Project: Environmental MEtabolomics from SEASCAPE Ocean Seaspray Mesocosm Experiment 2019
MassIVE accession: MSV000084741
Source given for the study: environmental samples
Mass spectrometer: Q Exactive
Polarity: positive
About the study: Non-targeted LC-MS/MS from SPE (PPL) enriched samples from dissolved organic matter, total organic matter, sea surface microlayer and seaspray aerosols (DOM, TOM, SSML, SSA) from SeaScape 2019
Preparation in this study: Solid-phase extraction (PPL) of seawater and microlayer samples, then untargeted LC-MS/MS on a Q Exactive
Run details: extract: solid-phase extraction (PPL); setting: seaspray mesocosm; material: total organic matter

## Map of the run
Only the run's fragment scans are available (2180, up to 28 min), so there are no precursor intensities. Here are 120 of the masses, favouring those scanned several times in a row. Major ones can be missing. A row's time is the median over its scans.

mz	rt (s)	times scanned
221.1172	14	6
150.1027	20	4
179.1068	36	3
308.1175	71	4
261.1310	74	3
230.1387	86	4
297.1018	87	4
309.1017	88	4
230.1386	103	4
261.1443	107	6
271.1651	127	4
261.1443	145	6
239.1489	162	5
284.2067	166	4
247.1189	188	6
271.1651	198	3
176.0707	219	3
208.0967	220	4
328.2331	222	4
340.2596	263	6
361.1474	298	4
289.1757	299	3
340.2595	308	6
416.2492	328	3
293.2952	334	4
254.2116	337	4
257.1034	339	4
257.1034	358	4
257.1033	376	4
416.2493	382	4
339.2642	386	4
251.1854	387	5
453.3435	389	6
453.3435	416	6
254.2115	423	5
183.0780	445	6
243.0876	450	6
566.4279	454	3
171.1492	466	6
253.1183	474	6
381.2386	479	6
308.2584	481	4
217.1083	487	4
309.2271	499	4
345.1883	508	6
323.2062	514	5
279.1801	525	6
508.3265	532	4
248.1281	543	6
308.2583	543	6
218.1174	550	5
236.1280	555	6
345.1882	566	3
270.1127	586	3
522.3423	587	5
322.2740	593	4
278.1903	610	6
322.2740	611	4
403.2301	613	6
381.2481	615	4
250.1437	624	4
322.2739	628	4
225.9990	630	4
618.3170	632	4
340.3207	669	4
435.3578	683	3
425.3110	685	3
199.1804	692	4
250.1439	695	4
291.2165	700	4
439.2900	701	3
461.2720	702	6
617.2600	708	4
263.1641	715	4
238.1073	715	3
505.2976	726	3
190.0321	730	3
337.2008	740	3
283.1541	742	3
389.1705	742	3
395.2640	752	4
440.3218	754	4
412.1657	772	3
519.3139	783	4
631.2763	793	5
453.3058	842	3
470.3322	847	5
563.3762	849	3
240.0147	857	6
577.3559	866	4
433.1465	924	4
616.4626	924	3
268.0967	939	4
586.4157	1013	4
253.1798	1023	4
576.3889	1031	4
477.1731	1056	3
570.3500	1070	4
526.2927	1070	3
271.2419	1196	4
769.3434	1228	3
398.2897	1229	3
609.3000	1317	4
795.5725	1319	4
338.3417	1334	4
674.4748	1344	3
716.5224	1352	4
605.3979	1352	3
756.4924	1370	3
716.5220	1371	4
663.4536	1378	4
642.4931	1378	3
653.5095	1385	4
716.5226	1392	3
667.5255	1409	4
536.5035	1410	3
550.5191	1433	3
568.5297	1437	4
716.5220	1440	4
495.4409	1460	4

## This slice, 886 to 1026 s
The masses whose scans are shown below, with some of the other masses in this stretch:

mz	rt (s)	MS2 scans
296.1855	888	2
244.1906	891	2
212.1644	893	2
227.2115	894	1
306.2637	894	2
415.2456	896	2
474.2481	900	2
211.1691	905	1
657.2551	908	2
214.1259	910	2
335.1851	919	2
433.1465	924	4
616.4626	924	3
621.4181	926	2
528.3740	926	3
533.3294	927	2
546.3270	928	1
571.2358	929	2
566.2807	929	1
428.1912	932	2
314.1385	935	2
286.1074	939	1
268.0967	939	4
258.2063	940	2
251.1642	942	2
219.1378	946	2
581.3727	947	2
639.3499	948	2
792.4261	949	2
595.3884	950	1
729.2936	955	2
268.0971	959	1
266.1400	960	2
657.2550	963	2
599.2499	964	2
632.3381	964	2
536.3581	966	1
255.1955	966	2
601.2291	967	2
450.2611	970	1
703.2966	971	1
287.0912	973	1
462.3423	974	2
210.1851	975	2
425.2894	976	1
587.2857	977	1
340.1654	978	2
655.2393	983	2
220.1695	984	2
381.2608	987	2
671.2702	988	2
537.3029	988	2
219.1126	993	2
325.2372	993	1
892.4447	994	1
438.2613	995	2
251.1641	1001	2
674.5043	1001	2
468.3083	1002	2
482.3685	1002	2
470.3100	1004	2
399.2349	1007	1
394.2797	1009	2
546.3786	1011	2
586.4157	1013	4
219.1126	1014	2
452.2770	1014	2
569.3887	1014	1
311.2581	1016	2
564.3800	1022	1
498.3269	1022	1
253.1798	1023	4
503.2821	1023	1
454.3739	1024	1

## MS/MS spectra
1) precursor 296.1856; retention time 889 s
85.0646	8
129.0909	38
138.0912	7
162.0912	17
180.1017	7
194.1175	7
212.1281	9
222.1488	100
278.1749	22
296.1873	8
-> Likely formula C16H25NO4 ([M+H]+, ion C16H26NO4+). Confidence 0.96.
Peaks: 85.0646: C5H9O+; 129.0909: C7H13O2+ (loss of C9H13NO2); 138.0912: C8H12NO+ (loss of C8H14O3); 162.0912: C10H12NO+ (loss of C6H14O3); 180.1017: C10H14NO2+ (loss of C6H12O2); 194.1175: C11H16NO2+ (loss of C5H10O2); 212.1281: C11H18NO3+ (loss of C5H8O); 222.1488: C13H20NO2+ (loss of C3H6O2); 278.1749: C16H24NO3+ (loss of H2O); 296.1873: C16H26NO4+ precursor

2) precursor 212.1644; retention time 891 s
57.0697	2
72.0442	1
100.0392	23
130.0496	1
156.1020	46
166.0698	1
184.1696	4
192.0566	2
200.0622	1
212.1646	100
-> The ion is C12H22NO2+. Confidence 1.00.
Peaks: 57.0697: C4H9+ (loss of C8H13NO2); 100.0392: C4H6NO2+ (loss of C8H16); 156.1020: C8H14NO2+ (loss of C4H8); 184.1696: C11H22NO+ (loss of CO); 212.1646: C12H22NO2+ precursor

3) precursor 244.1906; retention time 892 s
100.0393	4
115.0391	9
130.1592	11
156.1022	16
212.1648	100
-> Likely formula C13H25NO3 ([M+H]+, ion C13H26NO3+). Confidence 0.99. Class: Fatty Acyls.
Peaks: 100.0393: C4H6NO2+ (loss of C9H20O); 115.0391: C5H7O3+ (loss of C8H19N); 130.1592: C8H20N+ (loss of C5H6O3); 156.1022: C8H14NO2+ (loss of C5H12O); 212.1648: C12H22NO2+ (loss of CH4O)
Ranked candidates for C13H25NO3 [M+H]+: methyl 4-[bis(2-methylpropyl)amino]-4-oxobutanoate, COC(=O)CCC(=O)N(CC(C)C)CC(C)C: 0.24; CCCCN(CCCC)C(=O)CCC(=O)OC (in silico): 0.15; something else: 0.61

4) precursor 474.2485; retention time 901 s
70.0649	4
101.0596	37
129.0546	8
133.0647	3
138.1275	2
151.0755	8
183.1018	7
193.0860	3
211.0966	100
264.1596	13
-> Level 4: C26H36NO7+.
Peaks: 101.0596: C5H9O2+; 129.0546: C6H9O3+; 151.0755: C9H11O2+; 183.1018: C10H15O3+; 211.0966: C11H15O4+; 264.1596: C15H22NO3+

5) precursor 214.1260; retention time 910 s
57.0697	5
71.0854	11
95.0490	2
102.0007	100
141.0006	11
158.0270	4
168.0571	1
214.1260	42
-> The ion is C11H20NOS+. Confidence 1.00. Class: Heteroaromatic compounds.
Peaks: 57.0697: C4H9+ (loss of C7H11NOS); 71.0854: C5H11+ (loss of C6H9NOS); 102.0007: C3H4NOS+ (loss of C8H16); 214.1260: C11H20NOS+ precursor

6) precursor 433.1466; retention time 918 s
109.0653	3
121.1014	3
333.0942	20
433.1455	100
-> The ion is C20H26NaO9+. Confidence 0.92.
Peaks: 109.0653: C7H9O+; 121.1014: C9H13+; 333.0942: C15H18NaO7+ (loss of C5H8O2); 433.1455: C20H26NaO9+ precursor

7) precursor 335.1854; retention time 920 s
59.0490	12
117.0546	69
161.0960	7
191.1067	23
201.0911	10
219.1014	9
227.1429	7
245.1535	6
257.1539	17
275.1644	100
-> The ion is C19H27O5+. Confidence 0.94.
Peaks: 59.0490: C3H7O+; 117.0546: C5H9O3+; 161.0960: C11H13O+ (loss of C8H14O4); 191.1067: C12H15O2+ (loss of C7H12O3); 201.0911: C13H13O2+ (loss of C6H14O3); 219.1014: C13H15O3+ (loss of C6H12O2); 227.1429: C16H19O+ (loss of C3H8O4); 245.1535: C16H21O2+ (loss of C3H6O3); 257.1539: C17H21O2+ (loss of C2H6O3); 275.1644: C17H23O3+ (loss of C2H4O2)

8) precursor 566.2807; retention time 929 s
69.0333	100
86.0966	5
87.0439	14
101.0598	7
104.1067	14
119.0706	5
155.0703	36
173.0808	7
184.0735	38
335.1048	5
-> Fragments with one fitting formula: 173.0808 C8H13O4+, 155.0703 C8H11O3+, 119.0706 C5H11O3+, 104.1067 C5H14NO+, 101.0598 C5H9O2+, 87.0439 C4H7O2+, 86.0966 C5H12N+, 69.0333 C4H5O+.

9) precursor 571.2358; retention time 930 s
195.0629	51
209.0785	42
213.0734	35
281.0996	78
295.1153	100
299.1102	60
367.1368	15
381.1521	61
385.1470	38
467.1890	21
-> Likely formula C25H40O13 ([M+Na]+, ion C25H40NaO13+). Confidence 0.99. Class: Carboxylic acids and derivatives.
Peaks: 195.0629: C8H12NaO4+; 209.0785: C9H14NaO4+; 213.0734: C8H14NaO5+; 281.0996: C12H18NaO6+; 295.1153: C13H20NaO6+; 299.1102: C12H20NaO7+; 367.1368: C16H24NaO8+; 381.1521: C17H26NaO8+ (loss of C8H14O5); 385.1470: C16H26NaO9+ (loss of C9H14O4); 467.1890: C21H32NaO10+ (loss of C4H8O3)
Ranked candidates for C25H40O13 [M+Na]+: COC(=O)CC(C)OC(=O)CC(C)OC(=O)CC(C)OC(=O)CC(C)OC(=O)CC(C)OC(=O)CC(C)O (in silico): 0.18; CCC(O)C(=O)OC(CC)C(=O)OC(CC)C(=O)OC(CC)C(=O)OC(CC)C(=O)OC(CC)C(=O)OC: 0.04; something else: 0.78

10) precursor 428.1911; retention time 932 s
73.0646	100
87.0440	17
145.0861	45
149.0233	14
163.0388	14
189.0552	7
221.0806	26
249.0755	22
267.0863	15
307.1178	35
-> Likely formula C20H26O9 ([M+NH4]+, ion C20H30NO9+). Confidence 0.98.
Peaks: 73.0646: C4H9O+; 87.0440: C4H7O2+; 145.0861: C7H13O3+; 149.0233: C8H5O3+; 163.0388: C9H7O3+; 189.0552: C11H9O3+; 221.0806: C12H13O4+; 249.0755: C13H13O5+ (loss of C7H17NO4); 267.0863: C13H15O6+ (loss of C7H15NO3); 307.1178: C16H19O6+ (loss of C4H11NO3)

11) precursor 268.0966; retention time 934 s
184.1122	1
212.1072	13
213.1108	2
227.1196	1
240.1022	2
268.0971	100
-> The ion is C16H14NO3+. Confidence 0.99. Class: Coumarins and derivatives.
Peaks: 184.1122: C13H14N+ (loss of C3O3); 212.1072: C14H14NO+ (loss of C2O2); 240.1022: C15H14NO2+ (loss of CO); 268.0971: C16H14NO3+ precursor

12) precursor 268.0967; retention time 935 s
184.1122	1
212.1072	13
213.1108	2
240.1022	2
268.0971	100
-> The ion is C16H14NO3+. Confidence 0.99. Class: Coumarins and derivatives.
Peaks: 184.1122: C13H14N+ (loss of C3O3); 212.1072: C14H14NO+ (loss of C2O2); 240.1022: C15H14NO2+ (loss of CO); 268.0971: C16H14NO3+ precursor

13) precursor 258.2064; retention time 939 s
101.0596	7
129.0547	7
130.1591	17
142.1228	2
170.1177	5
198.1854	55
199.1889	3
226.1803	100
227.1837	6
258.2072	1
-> Likely formula C14H27NO3 ([M+H]+, ion C14H28NO3+). Confidence 1.00. Class: Fatty Acyls.
Peaks: 101.0596: C5H9O2+ (loss of C9H19NO); 129.0547: C6H9O3+ (loss of C8H19N); 130.1591: C8H20N+ (loss of C6H8O3); 170.1177: C9H16NO2+ (loss of C5H12O); 198.1854: C12H24NO+ (loss of C2H4O2); 226.1803: C13H24NO2+ (loss of CH4O); 258.2072: C14H28NO3+ precursor
Ranked candidates for C14H27NO3 [M+H]+: CCCCN(CCCC)C(=O)CCCC(=O)OC (in silico): 0.19; something else: 0.81

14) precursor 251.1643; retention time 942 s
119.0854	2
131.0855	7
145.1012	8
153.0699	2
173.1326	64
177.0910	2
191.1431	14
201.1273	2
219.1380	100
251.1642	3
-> Likely formula C15H22O3 ([M+H]+, ion C15H23O3+). Confidence 0.96.
Peaks: 131.0855: C10H11+ (loss of C5H12O3); 145.1012: C11H13+ (loss of C4H10O3); 173.1326: C13H17+ (loss of C2H6O3); 191.1431: C13H19O+ (loss of C2H4O2); 219.1380: C14H19O2+ (loss of CH4O); 251.1642: C15H23O3+ precursor
Ranked candidates for C15H22O3 [M+H]+: C=C1C2CCC(C)(C)C1CCC(=O)C2C(=O)OC: 0.06; 3-(2-adamantyl)-2-(methoxymethyl)prop-2-enoic acid, COCC(=CC1C2CC3CC(C2)CC1C3)C(=O)O: 0.04; something else: 0.90

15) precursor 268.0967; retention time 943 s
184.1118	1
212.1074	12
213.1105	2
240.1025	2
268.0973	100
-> The ion is C16H14NO3+. Confidence 0.99. Class: Coumarins and derivatives.
Peaks: 184.1118: C13H14N+ (loss of C3O3); 212.1074: C14H14NO+ (loss of C2O2); 240.1025: C15H14NO2+ (loss of CO); 268.0973: C16H14NO3+ precursor

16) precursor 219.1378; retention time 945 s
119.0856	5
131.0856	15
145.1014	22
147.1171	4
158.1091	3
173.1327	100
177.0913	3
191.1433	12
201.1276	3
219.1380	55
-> The ion is C14H19O2+. Confidence 1.00.
Peaks: 119.0856: C9H11+ (loss of C5H8O2); 131.0856: C10H11+ (loss of C4H8O2); 145.1014: C11H13+ (loss of C3H6O2); 173.1327: C13H17+ (loss of CH2O2); 191.1433: C13H19O+ (loss of CO); 219.1380: C14H19O2+ precursor

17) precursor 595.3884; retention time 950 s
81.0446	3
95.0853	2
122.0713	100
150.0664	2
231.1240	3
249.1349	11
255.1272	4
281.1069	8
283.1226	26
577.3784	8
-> Ranked ion formulas (unconfirmed): C31H55N4O5S+ 0.09. Fragments with one fitting formula: 122.0713 C6H8N3+.

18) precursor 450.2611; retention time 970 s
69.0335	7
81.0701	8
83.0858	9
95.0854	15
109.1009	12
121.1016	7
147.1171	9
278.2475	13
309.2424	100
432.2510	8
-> [M+H]+ of LPE 16:2, C21H40NO7P (rule-based lipid annotation).
Peaks: 69.0335: C4H5O+; 81.0701: C6H9+; 83.0858: C6H11+; 95.0854: C7H11+; 109.1009: C8H13+; 121.1016: C9H13+; 147.1171: C11H15+; 278.2475: C18H32NO+ (loss of C3H9O6P); 309.2424: C19H33O3+ (loss of C2H8NO4P); 432.2510: C21H39NO6P+ (loss of H2O)

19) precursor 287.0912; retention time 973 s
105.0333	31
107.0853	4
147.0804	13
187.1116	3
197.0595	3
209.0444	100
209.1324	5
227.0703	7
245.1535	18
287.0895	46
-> [M+H]+ of C16H14O5; best candidate, uncertain: methyl 2-(4-benzoyl-3-hydroxyphenoxy)acetate, COC(=O)COc1ccc(C(=O)c2ccccc2)c(O)c1. Confidence 0.63. Class: Benzene and substituted derivatives.
Peaks: 105.0333: C7H5O+ (loss of C9H10O4); 107.0853: C8H11+ (loss of C8H4O5); 147.0804: C10H11O+ (loss of C6H4O4); 209.0444: C10H9O5+ (loss of C6H6); 227.0703: C14H11O3+ (loss of C2H4O2); 287.0895: C16H15O5+ precursor
Ranked candidates for C16H14O5 [M+H]+: methyl 2-(4-benzoyl-3-hydroxyphenoxy)acetate, COC(=O)COc1ccc(C(=O)c2ccccc2)c(O)c1: 0.63; something else: 0.37

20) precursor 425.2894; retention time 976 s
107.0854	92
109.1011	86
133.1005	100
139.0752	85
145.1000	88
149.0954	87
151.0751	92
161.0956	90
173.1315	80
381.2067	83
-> Ion formula probably C24H41O6+. Confidence 0.87.
Peaks: 107.0854: C8H11+; 109.1011: C8H13+; 133.1005: C10H13+; 139.0752: C8H11O2+; 149.0954: C10H13O+; 151.0751: C9H11O2+; 161.0956: C11H13O+; 173.1315: C13H17+
Ranked candidates for C24H40O6 [M+H]+: muqubilone, CC(=O)CCCC(C)(C)C(=O)CCC(C)=CCCC1(C)CCC(C(C)C(=O)O)OO1: 0.27; CC(=O)OCC=C1CCC(OC(C)=O)C(C)(CCCC(C)C(O)CC=C(C)C)OC1: 0.10; CCC1C(CCCCCCC2(C)CC(C)(CC(=O)O)OO2)C2C(O)C(O)C=C(C)C12: 0.04; something else: 0.59

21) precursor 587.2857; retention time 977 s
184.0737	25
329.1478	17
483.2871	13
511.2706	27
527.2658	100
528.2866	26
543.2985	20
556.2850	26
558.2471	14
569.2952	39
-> Ion formula probably C33H39N4O6+. Confidence 0.65. Class: Tetrapyrroles and derivatives.
Peaks: 483.2871: C31H37N3O2+•; 511.2706: C31H35N4O3+ (loss of C2H4O3); 527.2658: C31H35N4O4+ (loss of C2H4O2); 528.2866: C32H38N3O4+ (loss of CHNO2); 558.2471: C31H34N4O6+•
Ranked candidates for C33H38N4O6 [M+H]+: CC=C1C(=Cc2[nH]c(C=c3[nH]c(=CC4=NC(=O)C(CC)=C4C)c(C)c3CCC(=O)O)c(CCC(=O)O)c2C)N=C(O)C1C: 0.29; CCC1=C(C)C(=O)NC1=Cc1[nH]c(C=c2[nH]c(=CC3=NC(=O)C(C)=C3CC)c(C)c2CCC(=O)O)c(CCC(=O)O)c1C: 0.06; CCC1=C(C)C(=O)NC1=Cc1[nH]c(C=c2[nH]c(=CC3=NC(=O)C(C)=C3CC)c(CCC(=O)O)c2C)c(C)c1CCC(=O)O: 0.05; something else: 0.60

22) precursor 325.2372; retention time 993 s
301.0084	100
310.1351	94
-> The ion is C19H33O4+. A better scan would help confirm this.

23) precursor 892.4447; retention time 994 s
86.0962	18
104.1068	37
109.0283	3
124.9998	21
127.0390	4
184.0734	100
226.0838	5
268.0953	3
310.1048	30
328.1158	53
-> Fragments with one fitting formula: 104.1068 C5H14NO+, 86.0962 C5H12N+. Possible markers: 104.1068 (choline).

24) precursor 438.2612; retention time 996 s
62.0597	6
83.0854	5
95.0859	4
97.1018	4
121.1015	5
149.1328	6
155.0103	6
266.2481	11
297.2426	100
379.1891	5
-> lysophosphatidylethanolamine; LPE 15:1; C20H40NO7P; [M+H]+. The chain is known only by its carbons and double bonds.
Peaks: 62.0597: C2H8NO+; 83.0854: C6H11+; 95.0859: C7H11+; 121.1015: C9H13+; 149.1328: C11H17+; 155.0103: C3H8O5P+; 266.2481: C17H32NO+ (loss of C3H9O6P); 297.2426: C18H33O3+ (loss of C2H8NO4P); 379.1891: C17H32O7P+ (loss of C3H9N)

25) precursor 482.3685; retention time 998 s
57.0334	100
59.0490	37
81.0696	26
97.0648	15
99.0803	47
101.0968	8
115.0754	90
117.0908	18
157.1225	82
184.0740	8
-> Likely formula C24H48O8 ([M+NH4]+, ion C24H52NO8+). Confidence 0.89. Class: Organooxygen compounds.
Peaks: 57.0334: C3H5O+; 59.0490: C3H7O+; 81.0696: C6H9+; 97.0648: C6H9O+; 99.0803: C6H11O+; 101.0968: C6H13O+; 115.0754: C6H11O2+; 117.0908: C6H13O2+; 157.1225: C9H17O2+
Ranked candidates for C24H48O8 [M+NH4]+: C=CCOCC(C)OCC(C)OCC(C)OCC(C)OCC(C)OCC(C)OCC(C)O (in silico): 0.22; something else: 0.78

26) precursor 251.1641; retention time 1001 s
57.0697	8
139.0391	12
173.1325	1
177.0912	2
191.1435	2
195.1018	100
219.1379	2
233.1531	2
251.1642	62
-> [M+H]+ of C15H22O3; best candidate, uncertain: 3,5-Di-Tert-Butyl-4-Hydroxybenzoic Acid, CC(C)(C)c1cc(C(=O)O)cc(C(C)(C)C)c1O. Confidence 0.57. Class: Benzene and substituted derivatives.
Peaks: 57.0697: C4H9+ (loss of C11H14O3); 139.0391: C7H7O3+ (loss of C8H16); 195.1018: C11H15O3+ (loss of C4H8); 251.1642: C15H23O3+ precursor
Ranked candidates for C15H22O3 [M+H]+: 3,5-Di-Tert-Butyl-4-Hydroxybenzoic Acid, CC(C)(C)c1cc(C(=O)O)cc(C(C)(C)C)c1O: 0.57; something else: 0.43

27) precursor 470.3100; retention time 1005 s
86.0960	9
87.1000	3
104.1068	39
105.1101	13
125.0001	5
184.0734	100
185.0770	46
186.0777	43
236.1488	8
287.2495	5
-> Fragments with one fitting formula: 104.1068 C5H14NO+, 86.0960 C5H12N+. Possible markers: 104.1068 (choline).

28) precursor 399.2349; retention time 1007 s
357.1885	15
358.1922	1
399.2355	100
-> Ion formula probably C19H36NaO7+. Confidence 0.81.
Peaks: 357.1885: C16H30NaO7+ (loss of C3H6); 399.2355: C19H36NaO7+ precursor

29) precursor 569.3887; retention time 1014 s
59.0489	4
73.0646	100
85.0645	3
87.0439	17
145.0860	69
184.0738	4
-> Ion formula probably C28H57O11+. Confidence 0.57.
Peaks: 73.0646: C4H9O+; 87.0439: C4H7O2+; 145.0860: C7H13O3+

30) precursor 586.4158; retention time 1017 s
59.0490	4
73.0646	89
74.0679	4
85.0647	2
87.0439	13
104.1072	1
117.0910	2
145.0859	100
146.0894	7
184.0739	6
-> Likely formula C28H56O11 ([M+NH4]+, ion C28H60NO11+). Confidence 0.77.
Peaks: 59.0490: C3H7O+; 73.0646: C4H9O+; 87.0439: C4H7O2+; 145.0859: C7H13O3+

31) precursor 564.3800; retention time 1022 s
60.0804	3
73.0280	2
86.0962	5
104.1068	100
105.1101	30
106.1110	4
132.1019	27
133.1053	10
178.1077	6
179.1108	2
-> Fragments with one fitting formula: 132.1019 C6H14NO2+, 104.1068 C5H14NO+. Possible markers: 104.1068 (choline).

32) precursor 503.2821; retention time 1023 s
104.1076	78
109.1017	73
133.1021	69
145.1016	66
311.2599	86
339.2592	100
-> Ion formula probably C23H44NaO10+. Another ion of the same compound would help confirm this.

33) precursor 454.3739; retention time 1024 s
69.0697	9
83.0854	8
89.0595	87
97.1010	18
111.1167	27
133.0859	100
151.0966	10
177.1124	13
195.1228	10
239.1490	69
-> Tentatively CCCCCCCCCCCOCCOCCOCCOCCOCCOCCO or a related isomer (C23H48O7, [M+NH4]+). Confidence 0.53.
Peaks: 69.0697: C5H9+; 83.0854: C6H11+; 89.0595: C4H9O2+; 97.1010: C7H13+; 111.1167: C8H15+; 133.0859: C6H13O3+; 151.0966: C6H15O4+; 177.1124: C8H17O4+; 195.1228: C8H19O5+; 239.1490: C10H23O6+

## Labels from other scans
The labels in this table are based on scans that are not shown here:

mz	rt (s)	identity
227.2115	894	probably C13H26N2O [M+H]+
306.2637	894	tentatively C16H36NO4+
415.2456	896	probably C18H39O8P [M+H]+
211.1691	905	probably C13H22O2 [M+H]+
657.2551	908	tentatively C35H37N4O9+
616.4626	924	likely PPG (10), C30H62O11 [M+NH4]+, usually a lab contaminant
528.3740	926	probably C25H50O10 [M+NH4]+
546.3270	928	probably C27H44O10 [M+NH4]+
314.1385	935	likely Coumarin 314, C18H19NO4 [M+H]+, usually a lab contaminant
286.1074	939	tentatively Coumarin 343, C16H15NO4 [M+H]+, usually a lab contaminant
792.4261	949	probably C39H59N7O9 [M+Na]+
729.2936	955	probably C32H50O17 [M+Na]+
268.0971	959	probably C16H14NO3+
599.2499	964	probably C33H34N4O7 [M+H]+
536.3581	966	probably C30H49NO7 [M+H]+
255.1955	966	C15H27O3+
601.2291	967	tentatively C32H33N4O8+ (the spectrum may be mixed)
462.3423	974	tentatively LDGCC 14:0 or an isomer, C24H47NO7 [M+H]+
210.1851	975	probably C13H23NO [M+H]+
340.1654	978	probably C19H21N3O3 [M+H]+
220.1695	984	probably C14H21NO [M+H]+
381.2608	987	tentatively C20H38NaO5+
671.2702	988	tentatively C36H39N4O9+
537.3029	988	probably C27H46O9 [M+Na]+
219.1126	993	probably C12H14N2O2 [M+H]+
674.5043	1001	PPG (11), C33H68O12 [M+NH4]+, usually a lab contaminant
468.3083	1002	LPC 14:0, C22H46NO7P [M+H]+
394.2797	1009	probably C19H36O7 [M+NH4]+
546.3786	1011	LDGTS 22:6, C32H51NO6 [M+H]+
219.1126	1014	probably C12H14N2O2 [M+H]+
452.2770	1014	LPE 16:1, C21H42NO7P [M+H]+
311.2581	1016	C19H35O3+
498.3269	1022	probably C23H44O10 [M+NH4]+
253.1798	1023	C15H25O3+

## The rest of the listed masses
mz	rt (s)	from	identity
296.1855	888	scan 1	probably C16H25NO4 [M+H]+
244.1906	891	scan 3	probably C13H25NO3 [M+H]+
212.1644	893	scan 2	C12H22NO2+
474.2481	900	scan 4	C26H36NO7+
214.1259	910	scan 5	C11H20NOS+
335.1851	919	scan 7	C19H27O5+
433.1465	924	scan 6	C20H26NaO9+
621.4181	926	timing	probably [M+Na]+ of the molecule that gives 616.4626 (likely PPG (10)), usually a lab contaminant
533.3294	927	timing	probably [M+Na]+ of the molecule that gives 528.3740 (C25H50O10)
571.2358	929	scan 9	probably C25H40O13 [M+Na]+
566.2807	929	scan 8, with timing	probably [M+NH4]+ of the molecule that gives 571.2358 (C25H40O13)
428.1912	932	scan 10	probably C20H26O9 [M+NH4]+
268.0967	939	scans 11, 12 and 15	C16H14NO3+
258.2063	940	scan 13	probably C14H27NO3 [M+H]+
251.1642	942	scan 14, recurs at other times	probably C15H22O3 [M+H]+ (perhaps background, or a peak's tail)
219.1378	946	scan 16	C14H19O2+
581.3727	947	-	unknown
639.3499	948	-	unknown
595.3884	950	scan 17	unknown
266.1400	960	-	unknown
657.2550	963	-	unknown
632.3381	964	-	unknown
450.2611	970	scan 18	LPE 16:2, C21H40NO7P [M+H]+
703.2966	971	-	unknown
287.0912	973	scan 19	tentatively methyl 2-(4-benzoyl-3-hydroxyphenoxy)acetate, C16H14O5 [M+H]+
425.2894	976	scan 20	tentatively C24H41O6+
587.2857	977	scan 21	tentatively C33H39N4O6+
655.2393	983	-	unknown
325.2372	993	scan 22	probably C19H33O4+
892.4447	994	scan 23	unknown
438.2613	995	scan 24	LPE 15:1, C20H40NO7P [M+H]+
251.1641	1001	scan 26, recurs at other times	tentatively 3,5-Di-Tert-Butyl-4-Hydroxybenzoic Acid, C15H22O3 [M+H]+, usually a lab contaminant (perhaps background, or a peak's tail)
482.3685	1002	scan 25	probably C24H48O8 [M+NH4]+
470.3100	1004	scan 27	unknown
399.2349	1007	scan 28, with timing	probably [M+Na]+ of the molecule that gives 394.2797 (C19H36O7)
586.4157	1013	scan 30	probably C28H56O11 [M+NH4]+
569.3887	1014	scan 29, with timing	probably [M+H]+ of the molecule that gives 586.4157 (C28H56O11)
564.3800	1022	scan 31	unknown
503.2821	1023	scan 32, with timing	probably [M+Na]+ of the molecule that gives 498.3269 (C23H44O10)
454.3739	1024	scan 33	tentatively CCCCCCCCCCCOCCOCCOCCOCCOCCOCCO or an isomer, C23H48O7 [M+NH4]+, usually a lab contaminant

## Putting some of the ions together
- At 924 s, 2 masses probably come from one molecule, likely PPG (10) (C30H62O11), usually a lab contaminant: 616.4626 [M+NH4]+ and 621.4181 [M+Na]+.
- At 926 s, 2 masses probably come from one molecule, C25H50O10: 528.3740 [M+NH4]+ and 533.3294 [M+Na]+.
- At 929 s, 2 masses probably come from one molecule, C25H40O13: 571.2358 [M+Na]+ and 566.2807 [M+NH4]+.
- At 1009 s, 2 masses probably come from one molecule, C19H36O7: 394.2797 [M+NH4]+ and 399.2349 [M+Na]+.
- At 1013 s, 2 masses probably come from one molecule, C28H56O11: 586.4157 [M+NH4]+ and 569.3887 [M+H]+.
- At 1022 s, 2 masses probably come from one molecule, C23H44O10: 498.3269 [M+NH4]+ and 503.2821 [M+Na]+.